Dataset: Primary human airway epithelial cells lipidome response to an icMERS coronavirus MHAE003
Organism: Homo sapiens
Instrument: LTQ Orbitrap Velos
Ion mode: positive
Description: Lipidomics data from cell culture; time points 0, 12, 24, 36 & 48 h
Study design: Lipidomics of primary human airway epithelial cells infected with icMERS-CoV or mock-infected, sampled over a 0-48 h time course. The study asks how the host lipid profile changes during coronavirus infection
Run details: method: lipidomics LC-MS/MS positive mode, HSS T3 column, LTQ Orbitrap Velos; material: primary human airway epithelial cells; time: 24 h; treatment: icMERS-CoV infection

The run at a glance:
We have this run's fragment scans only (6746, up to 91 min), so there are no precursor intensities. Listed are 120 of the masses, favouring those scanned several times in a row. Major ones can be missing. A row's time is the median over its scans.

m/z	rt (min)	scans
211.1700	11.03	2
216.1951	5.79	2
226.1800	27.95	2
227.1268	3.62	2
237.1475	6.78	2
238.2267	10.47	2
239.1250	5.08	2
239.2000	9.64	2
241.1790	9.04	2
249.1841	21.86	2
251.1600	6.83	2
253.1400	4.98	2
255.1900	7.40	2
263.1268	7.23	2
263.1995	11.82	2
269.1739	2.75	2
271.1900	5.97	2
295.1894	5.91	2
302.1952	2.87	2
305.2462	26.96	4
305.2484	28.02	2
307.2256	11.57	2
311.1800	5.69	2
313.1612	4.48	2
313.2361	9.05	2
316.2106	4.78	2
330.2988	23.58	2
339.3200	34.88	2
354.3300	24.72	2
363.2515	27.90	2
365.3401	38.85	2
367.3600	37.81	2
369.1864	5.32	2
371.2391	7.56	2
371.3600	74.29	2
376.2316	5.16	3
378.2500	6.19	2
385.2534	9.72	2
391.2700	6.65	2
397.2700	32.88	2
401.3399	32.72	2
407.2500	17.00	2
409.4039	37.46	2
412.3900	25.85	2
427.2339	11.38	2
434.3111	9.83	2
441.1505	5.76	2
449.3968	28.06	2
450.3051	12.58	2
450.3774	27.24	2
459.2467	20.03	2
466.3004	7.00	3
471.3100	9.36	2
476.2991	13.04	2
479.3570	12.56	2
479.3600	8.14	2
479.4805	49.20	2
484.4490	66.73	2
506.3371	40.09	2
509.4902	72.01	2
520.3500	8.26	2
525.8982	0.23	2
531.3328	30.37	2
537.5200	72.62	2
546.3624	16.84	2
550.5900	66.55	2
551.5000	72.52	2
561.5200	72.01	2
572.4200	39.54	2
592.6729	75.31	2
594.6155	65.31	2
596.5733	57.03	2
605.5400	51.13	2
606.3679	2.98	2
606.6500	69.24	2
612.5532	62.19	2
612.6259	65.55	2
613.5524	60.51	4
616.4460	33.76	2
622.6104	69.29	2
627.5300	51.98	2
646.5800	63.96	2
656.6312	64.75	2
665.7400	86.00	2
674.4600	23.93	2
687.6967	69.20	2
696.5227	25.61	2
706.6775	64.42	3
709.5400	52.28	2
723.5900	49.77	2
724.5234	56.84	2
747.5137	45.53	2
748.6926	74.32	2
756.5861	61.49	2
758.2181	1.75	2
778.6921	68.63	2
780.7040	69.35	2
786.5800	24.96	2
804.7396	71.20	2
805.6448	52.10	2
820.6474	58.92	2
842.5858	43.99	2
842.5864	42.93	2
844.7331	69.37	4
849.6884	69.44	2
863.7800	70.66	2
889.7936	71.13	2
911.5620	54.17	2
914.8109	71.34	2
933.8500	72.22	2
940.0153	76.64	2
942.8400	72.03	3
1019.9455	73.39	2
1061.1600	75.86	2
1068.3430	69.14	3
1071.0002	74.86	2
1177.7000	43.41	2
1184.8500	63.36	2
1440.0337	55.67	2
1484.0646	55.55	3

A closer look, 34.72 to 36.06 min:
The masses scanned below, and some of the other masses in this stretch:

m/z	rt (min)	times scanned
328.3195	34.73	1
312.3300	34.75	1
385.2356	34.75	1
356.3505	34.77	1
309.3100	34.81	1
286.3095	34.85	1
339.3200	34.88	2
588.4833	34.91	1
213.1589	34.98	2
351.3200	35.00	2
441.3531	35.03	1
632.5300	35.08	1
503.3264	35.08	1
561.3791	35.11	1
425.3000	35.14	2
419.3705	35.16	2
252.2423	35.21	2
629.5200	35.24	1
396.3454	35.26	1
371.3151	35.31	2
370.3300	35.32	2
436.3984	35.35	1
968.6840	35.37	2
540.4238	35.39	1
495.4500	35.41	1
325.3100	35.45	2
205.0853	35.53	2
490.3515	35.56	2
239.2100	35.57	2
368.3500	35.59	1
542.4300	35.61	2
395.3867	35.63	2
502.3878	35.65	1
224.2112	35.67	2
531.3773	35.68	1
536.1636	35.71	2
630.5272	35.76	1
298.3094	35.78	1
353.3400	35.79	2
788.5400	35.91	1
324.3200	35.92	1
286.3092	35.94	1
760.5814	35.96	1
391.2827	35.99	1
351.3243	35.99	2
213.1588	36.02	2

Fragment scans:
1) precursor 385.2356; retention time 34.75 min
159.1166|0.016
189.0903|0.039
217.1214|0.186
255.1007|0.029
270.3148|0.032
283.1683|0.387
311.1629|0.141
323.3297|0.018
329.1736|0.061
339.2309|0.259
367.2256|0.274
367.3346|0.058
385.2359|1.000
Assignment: Ion formula C24H33O4+; adduct and structure open.
Assigned peaks:
  159.1166: C12H15+
  189.0903: C12H13O2+
  217.1214: C14H17O2+
  255.1007: C16H15O3+
  283.1683: C19H23O2+
  311.1629: C20H23O3+ (loss of C4H10O)
  329.1736: C20H25O4+ (loss of C4H8)
  339.2309: C23H31O2+ (loss of CH2O2)
  367.2256: C24H31O3+ (loss of H2O)
  385.2359: C24H33O4+ (precursor)

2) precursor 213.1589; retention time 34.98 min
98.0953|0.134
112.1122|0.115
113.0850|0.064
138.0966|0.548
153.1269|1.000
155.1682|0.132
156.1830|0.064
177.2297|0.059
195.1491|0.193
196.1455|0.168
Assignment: Best ion formula, uncertain: C11H21N2O2+.
Assigned peaks:
  98.0953: C6H12N+
  112.1122: C7H14N+
  153.1269: C10H17O+ (loss of CH4N2O)
  195.1491: C11H19N2O+ (loss of H2O)

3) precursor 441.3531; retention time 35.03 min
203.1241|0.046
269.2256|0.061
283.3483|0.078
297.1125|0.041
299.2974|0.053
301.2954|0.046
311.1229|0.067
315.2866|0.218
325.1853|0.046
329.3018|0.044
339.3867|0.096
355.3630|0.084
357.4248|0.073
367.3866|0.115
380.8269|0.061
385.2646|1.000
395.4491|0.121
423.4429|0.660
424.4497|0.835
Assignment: Best ion formula, uncertain: C24H50NaO5+. This ion alone may not settle the call.

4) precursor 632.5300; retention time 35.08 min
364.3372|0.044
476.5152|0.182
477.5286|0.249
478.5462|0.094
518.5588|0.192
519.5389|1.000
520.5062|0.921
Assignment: Likely inorganic or metal-containing ion. A better scan would help confirm this.

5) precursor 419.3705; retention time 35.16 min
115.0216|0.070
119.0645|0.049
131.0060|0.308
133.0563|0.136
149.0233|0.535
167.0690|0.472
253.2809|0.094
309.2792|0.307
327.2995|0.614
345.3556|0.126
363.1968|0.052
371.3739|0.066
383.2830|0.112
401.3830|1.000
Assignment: Best ion formula, uncertain: C24H51O5+. A better scan would help confirm this. Much of the strong signal is not assigned to this ion.

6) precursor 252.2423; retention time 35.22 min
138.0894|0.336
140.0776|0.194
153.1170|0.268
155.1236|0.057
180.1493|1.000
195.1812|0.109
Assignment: C15H30N3+; most likely C15H29N3 as [M+H]+. No structure assigned. A better scan would help confirm this.
Assigned peaks:
  180.1493: C10H18N3+ (loss of C5H12)

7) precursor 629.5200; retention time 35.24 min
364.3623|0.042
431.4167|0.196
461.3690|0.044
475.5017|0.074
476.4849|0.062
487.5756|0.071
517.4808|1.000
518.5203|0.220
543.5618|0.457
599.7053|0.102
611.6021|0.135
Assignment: Likely inorganic or metal-containing ion.

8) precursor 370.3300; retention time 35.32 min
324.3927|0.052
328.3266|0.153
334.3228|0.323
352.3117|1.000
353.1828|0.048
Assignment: Ion formula C22H44NO3+; adduct and structure open. A better scan would help confirm this. Much of the strong signal is not assigned to this ion.

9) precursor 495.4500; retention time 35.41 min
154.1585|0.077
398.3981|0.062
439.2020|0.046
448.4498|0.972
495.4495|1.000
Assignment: Tentative formulas, best first: C30H59N2O3+, score 0.58. Top candidate: [M+H]+ of C30H58N2O3. If C30H59N2O3+: fragment formulas: 398.3981 C25H52NO2+, 154.1585 C10H20N+. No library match.

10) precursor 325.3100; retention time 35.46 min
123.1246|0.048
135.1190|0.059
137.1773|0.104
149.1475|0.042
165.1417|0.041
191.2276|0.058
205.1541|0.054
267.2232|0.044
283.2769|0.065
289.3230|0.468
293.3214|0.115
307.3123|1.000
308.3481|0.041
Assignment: Ion formula C21H41O2+; adduct and structure open. A better scan would help confirm this. Much of the strong signal is not assigned to this ion.

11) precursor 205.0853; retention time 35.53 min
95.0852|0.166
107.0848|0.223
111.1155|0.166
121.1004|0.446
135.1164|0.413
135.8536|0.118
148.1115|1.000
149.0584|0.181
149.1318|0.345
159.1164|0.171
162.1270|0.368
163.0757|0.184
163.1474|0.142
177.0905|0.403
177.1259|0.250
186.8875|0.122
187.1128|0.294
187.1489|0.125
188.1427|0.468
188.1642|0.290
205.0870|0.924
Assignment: Best ion formula, uncertain: C12H13O3+. This spectrum alone may not be enough to confirm it.

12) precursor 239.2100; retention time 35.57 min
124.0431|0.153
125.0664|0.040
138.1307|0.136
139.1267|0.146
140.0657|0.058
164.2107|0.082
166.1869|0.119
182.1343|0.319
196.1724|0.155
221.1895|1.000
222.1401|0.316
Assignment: Ion formula C14H27N2O+; adduct and structure open. A better scan would help confirm this. Much of the strong signal is not assigned to this ion.

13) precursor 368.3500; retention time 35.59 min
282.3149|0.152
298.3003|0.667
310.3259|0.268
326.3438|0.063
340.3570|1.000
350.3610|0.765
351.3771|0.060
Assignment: Best ion formula, uncertain: C23H46NO2+.

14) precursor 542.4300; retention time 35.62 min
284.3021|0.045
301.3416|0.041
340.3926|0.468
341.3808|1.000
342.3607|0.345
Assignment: Best ion formula, uncertain: C31H58NO6+. The selected precursor is its M+2 isotope peak.

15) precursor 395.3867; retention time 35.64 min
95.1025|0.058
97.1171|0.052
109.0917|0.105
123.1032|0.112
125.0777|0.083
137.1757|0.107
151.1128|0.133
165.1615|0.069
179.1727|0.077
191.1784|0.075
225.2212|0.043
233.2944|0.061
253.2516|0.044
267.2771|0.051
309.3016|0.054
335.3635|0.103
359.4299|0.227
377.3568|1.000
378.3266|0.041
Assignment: Ion formula C26H51O2+; adduct and structure open. A better scan would help confirm this. Much of the strong signal is not assigned to this ion.

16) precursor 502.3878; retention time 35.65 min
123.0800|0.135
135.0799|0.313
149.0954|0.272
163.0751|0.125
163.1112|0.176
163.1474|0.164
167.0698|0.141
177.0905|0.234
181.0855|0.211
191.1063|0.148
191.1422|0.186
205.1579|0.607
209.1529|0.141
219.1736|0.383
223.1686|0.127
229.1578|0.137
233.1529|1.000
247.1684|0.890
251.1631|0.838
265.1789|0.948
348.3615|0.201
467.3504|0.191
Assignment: Mass differences fit H2O + NH3 to 467.3504. Tentative formulas, best first: C31H52NO4+, score 0.88; C28H56NO4S+, score 0.12. If C31H52NO4+: fragment formulas: 467.3504 C31H47O3+, 348.3615 C24H46N+, 265.1789 C16H25O3+, 251.1631 C15H23O3+, 247.1684 C16H23O2+, 233.1529 C15H21O2+, 229.1578 C16H21O+, 223.1686 C14H23O2+, 219.1736 C15H23O+, 209.1529 C13H21O2+, 205.1579 C14H21O+, 191.1422 C13H19O+, 191.1063 C12H15O2+, 181.0855 C10H13O3+, 177.0905 C11H13O2+, 167.0698 C9H11O3+, 163.1474 C12H19+, 163.1112 C11H15O+, 163.0751 C10H11O2+, 149.0954 C10H13O+, 135.0799 C9H11O+, 123.0800 C8H11O+. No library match.

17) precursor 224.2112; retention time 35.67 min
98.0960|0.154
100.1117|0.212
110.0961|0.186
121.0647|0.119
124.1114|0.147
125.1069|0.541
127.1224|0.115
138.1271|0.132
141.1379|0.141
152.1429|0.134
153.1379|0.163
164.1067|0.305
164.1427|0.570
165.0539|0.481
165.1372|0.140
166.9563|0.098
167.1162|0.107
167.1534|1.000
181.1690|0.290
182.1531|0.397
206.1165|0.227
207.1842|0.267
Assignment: Best ion formula, uncertain: C13H26N3+. This spectrum alone may not be enough to confirm it.
Assigned peaks:
  98.0960: C6H12N+
  100.1117: C6H14N+
  110.0961: C7H12N+
  124.1114: C8H14N+
  125.1069: C7H13N2+ (loss of C6H13N)
  127.1224: C7H15N2+ (loss of C6H11N)
  138.1271: C9H16N+ (loss of C4H10N2)
  141.1379: C8H17N2+ (loss of C5H9N)
  152.1429: C10H18N+ (loss of C3H8N2)
  153.1379: C9H17N2+ (loss of C4H9N)
  164.1427: C11H18N+ (loss of C2H8N2)
  165.1372: C10H17N2+ (loss of C3H9N)
  167.1534: C10H19N2+ (loss of C3H7N)
  181.1690: C11H21N2+ (loss of C2H5N)
  207.1842: C13H23N2+ (loss of NH3)

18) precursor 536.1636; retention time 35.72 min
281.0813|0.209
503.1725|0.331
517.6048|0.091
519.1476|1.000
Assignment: Likely siloxane background ion. A better scan would help confirm this.

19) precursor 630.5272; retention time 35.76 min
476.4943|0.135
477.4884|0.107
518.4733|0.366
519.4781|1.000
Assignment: Likely inorganic or metal-containing ion. A better scan would help confirm this.

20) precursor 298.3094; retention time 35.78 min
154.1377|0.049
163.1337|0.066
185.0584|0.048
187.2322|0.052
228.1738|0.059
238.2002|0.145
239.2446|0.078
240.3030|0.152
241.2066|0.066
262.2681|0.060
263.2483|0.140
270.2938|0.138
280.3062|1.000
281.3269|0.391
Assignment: Best ion formula, uncertain: C19H40NO+.

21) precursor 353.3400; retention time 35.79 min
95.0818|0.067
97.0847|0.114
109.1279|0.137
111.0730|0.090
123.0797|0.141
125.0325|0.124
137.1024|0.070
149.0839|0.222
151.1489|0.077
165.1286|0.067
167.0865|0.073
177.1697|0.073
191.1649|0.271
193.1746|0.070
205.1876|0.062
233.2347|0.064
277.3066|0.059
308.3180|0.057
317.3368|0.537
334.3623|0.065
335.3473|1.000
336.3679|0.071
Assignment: Ion formula C23H45O2+; adduct and structure open. A better scan would help confirm this. Much of the strong signal is not assigned to this ion.

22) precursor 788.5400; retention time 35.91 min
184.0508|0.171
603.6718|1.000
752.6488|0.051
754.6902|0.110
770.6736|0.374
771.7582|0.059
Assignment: Best ion formula, uncertain: C42H79NO10P+. Much of the strong signal is not assigned to this ion.

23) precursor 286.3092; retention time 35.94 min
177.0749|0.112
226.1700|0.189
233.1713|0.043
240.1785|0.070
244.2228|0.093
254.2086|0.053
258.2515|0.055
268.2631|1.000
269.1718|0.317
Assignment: Best ion formula, uncertain: C18H40NO+. Much of the strong signal is not assigned to this ion.

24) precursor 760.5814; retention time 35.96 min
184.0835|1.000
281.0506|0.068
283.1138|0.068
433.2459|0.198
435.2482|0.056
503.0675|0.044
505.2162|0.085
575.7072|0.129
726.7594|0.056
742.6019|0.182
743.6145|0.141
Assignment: Best ion formula, uncertain: C42H83NO8P+. Much of the strong signal is not assigned to this ion.

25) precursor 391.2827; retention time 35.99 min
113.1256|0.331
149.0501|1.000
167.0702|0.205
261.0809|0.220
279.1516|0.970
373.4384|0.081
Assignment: C24H39O4+; most likely C24H38O4 as [M+H]+. No structure assigned. Much of the strong signal is not assigned to this ion.

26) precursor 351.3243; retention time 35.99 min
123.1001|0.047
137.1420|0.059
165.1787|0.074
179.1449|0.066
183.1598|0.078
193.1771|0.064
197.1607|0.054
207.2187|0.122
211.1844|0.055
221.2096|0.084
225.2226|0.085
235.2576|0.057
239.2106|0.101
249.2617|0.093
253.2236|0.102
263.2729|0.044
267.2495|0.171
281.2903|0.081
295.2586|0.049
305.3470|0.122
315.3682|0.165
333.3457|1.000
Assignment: Ion formula C23H43O2+; adduct and structure open. A better scan would help confirm this. Much of the strong signal is not assigned to this ion.

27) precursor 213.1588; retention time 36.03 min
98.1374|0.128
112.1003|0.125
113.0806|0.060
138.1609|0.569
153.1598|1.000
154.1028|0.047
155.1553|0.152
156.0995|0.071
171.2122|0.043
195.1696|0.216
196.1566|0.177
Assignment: Ion formula C11H21N2O2+; adduct and structure open. A better scan would help confirm this.

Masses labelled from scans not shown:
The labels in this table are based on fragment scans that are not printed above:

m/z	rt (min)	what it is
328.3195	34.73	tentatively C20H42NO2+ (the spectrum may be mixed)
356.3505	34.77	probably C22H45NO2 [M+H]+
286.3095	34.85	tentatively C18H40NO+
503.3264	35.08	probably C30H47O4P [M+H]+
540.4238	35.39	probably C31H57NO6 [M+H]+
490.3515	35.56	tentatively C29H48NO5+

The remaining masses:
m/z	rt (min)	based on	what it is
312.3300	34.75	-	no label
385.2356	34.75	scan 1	C24H33O4+
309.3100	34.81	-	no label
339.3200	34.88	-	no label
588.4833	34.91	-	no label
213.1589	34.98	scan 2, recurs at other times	tentatively C11H21N2O2+ (perhaps background, or a peak's tail)
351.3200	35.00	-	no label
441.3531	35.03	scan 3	tentatively C24H50NaO5+
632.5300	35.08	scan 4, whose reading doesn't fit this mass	no label
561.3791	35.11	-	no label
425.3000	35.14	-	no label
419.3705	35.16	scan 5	tentatively C24H51O5+ (the spectrum may be mixed)
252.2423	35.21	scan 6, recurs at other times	probably C15H29N3 [M+H]+ (perhaps background, or a peak's tail)
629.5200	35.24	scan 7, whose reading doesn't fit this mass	no label
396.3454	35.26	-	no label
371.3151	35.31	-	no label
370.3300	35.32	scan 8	probably C22H44NO3+ (the spectrum may be mixed)
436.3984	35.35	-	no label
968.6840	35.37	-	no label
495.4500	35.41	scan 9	no label
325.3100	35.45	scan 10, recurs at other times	probably C21H41O2+ (the spectrum may be mixed) (perhaps background, or a peak's tail)
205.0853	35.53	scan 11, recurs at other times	tentatively C12H13O3+ (perhaps background, or a peak's tail)
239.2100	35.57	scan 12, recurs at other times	probably C14H27N2O+ (the spectrum may be mixed) (perhaps background, or a peak's tail)
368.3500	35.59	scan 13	tentatively C23H46NO2+
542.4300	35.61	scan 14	perhaps an isotope peak of C31H58NO6+
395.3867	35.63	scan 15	probably C26H51O2+ (the spectrum may be mixed)
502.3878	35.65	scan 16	no label
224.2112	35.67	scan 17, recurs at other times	tentatively C13H26N3+ (perhaps background, or a peak's tail)
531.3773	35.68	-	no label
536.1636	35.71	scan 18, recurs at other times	probably a siloxane background ion (perhaps background, or a peak's tail)
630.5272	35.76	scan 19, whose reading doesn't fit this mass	no label
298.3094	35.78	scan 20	tentatively C19H40NO+
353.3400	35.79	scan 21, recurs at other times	probably C23H45O2+ (the spectrum may be mixed) (perhaps background, or a peak's tail)
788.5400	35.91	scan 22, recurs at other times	tentatively C42H79NO10P+ (the spectrum may be mixed) (perhaps background, or a peak's tail)
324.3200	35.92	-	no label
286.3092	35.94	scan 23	tentatively C18H40NO+ (the spectrum may be mixed)
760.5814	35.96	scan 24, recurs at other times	tentatively C42H83NO8P+ (the spectrum may be mixed) (perhaps background, or a peak's tail)
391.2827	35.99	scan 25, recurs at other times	probably C24H38O4 [M+H]+ (the spectrum may be mixed) (perhaps background, or a peak's tail)
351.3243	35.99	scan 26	probably C23H43O2+ (the spectrum may be mixed)
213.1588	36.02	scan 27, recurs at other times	probably C11H21N2O2+ (perhaps background, or a peak's tail)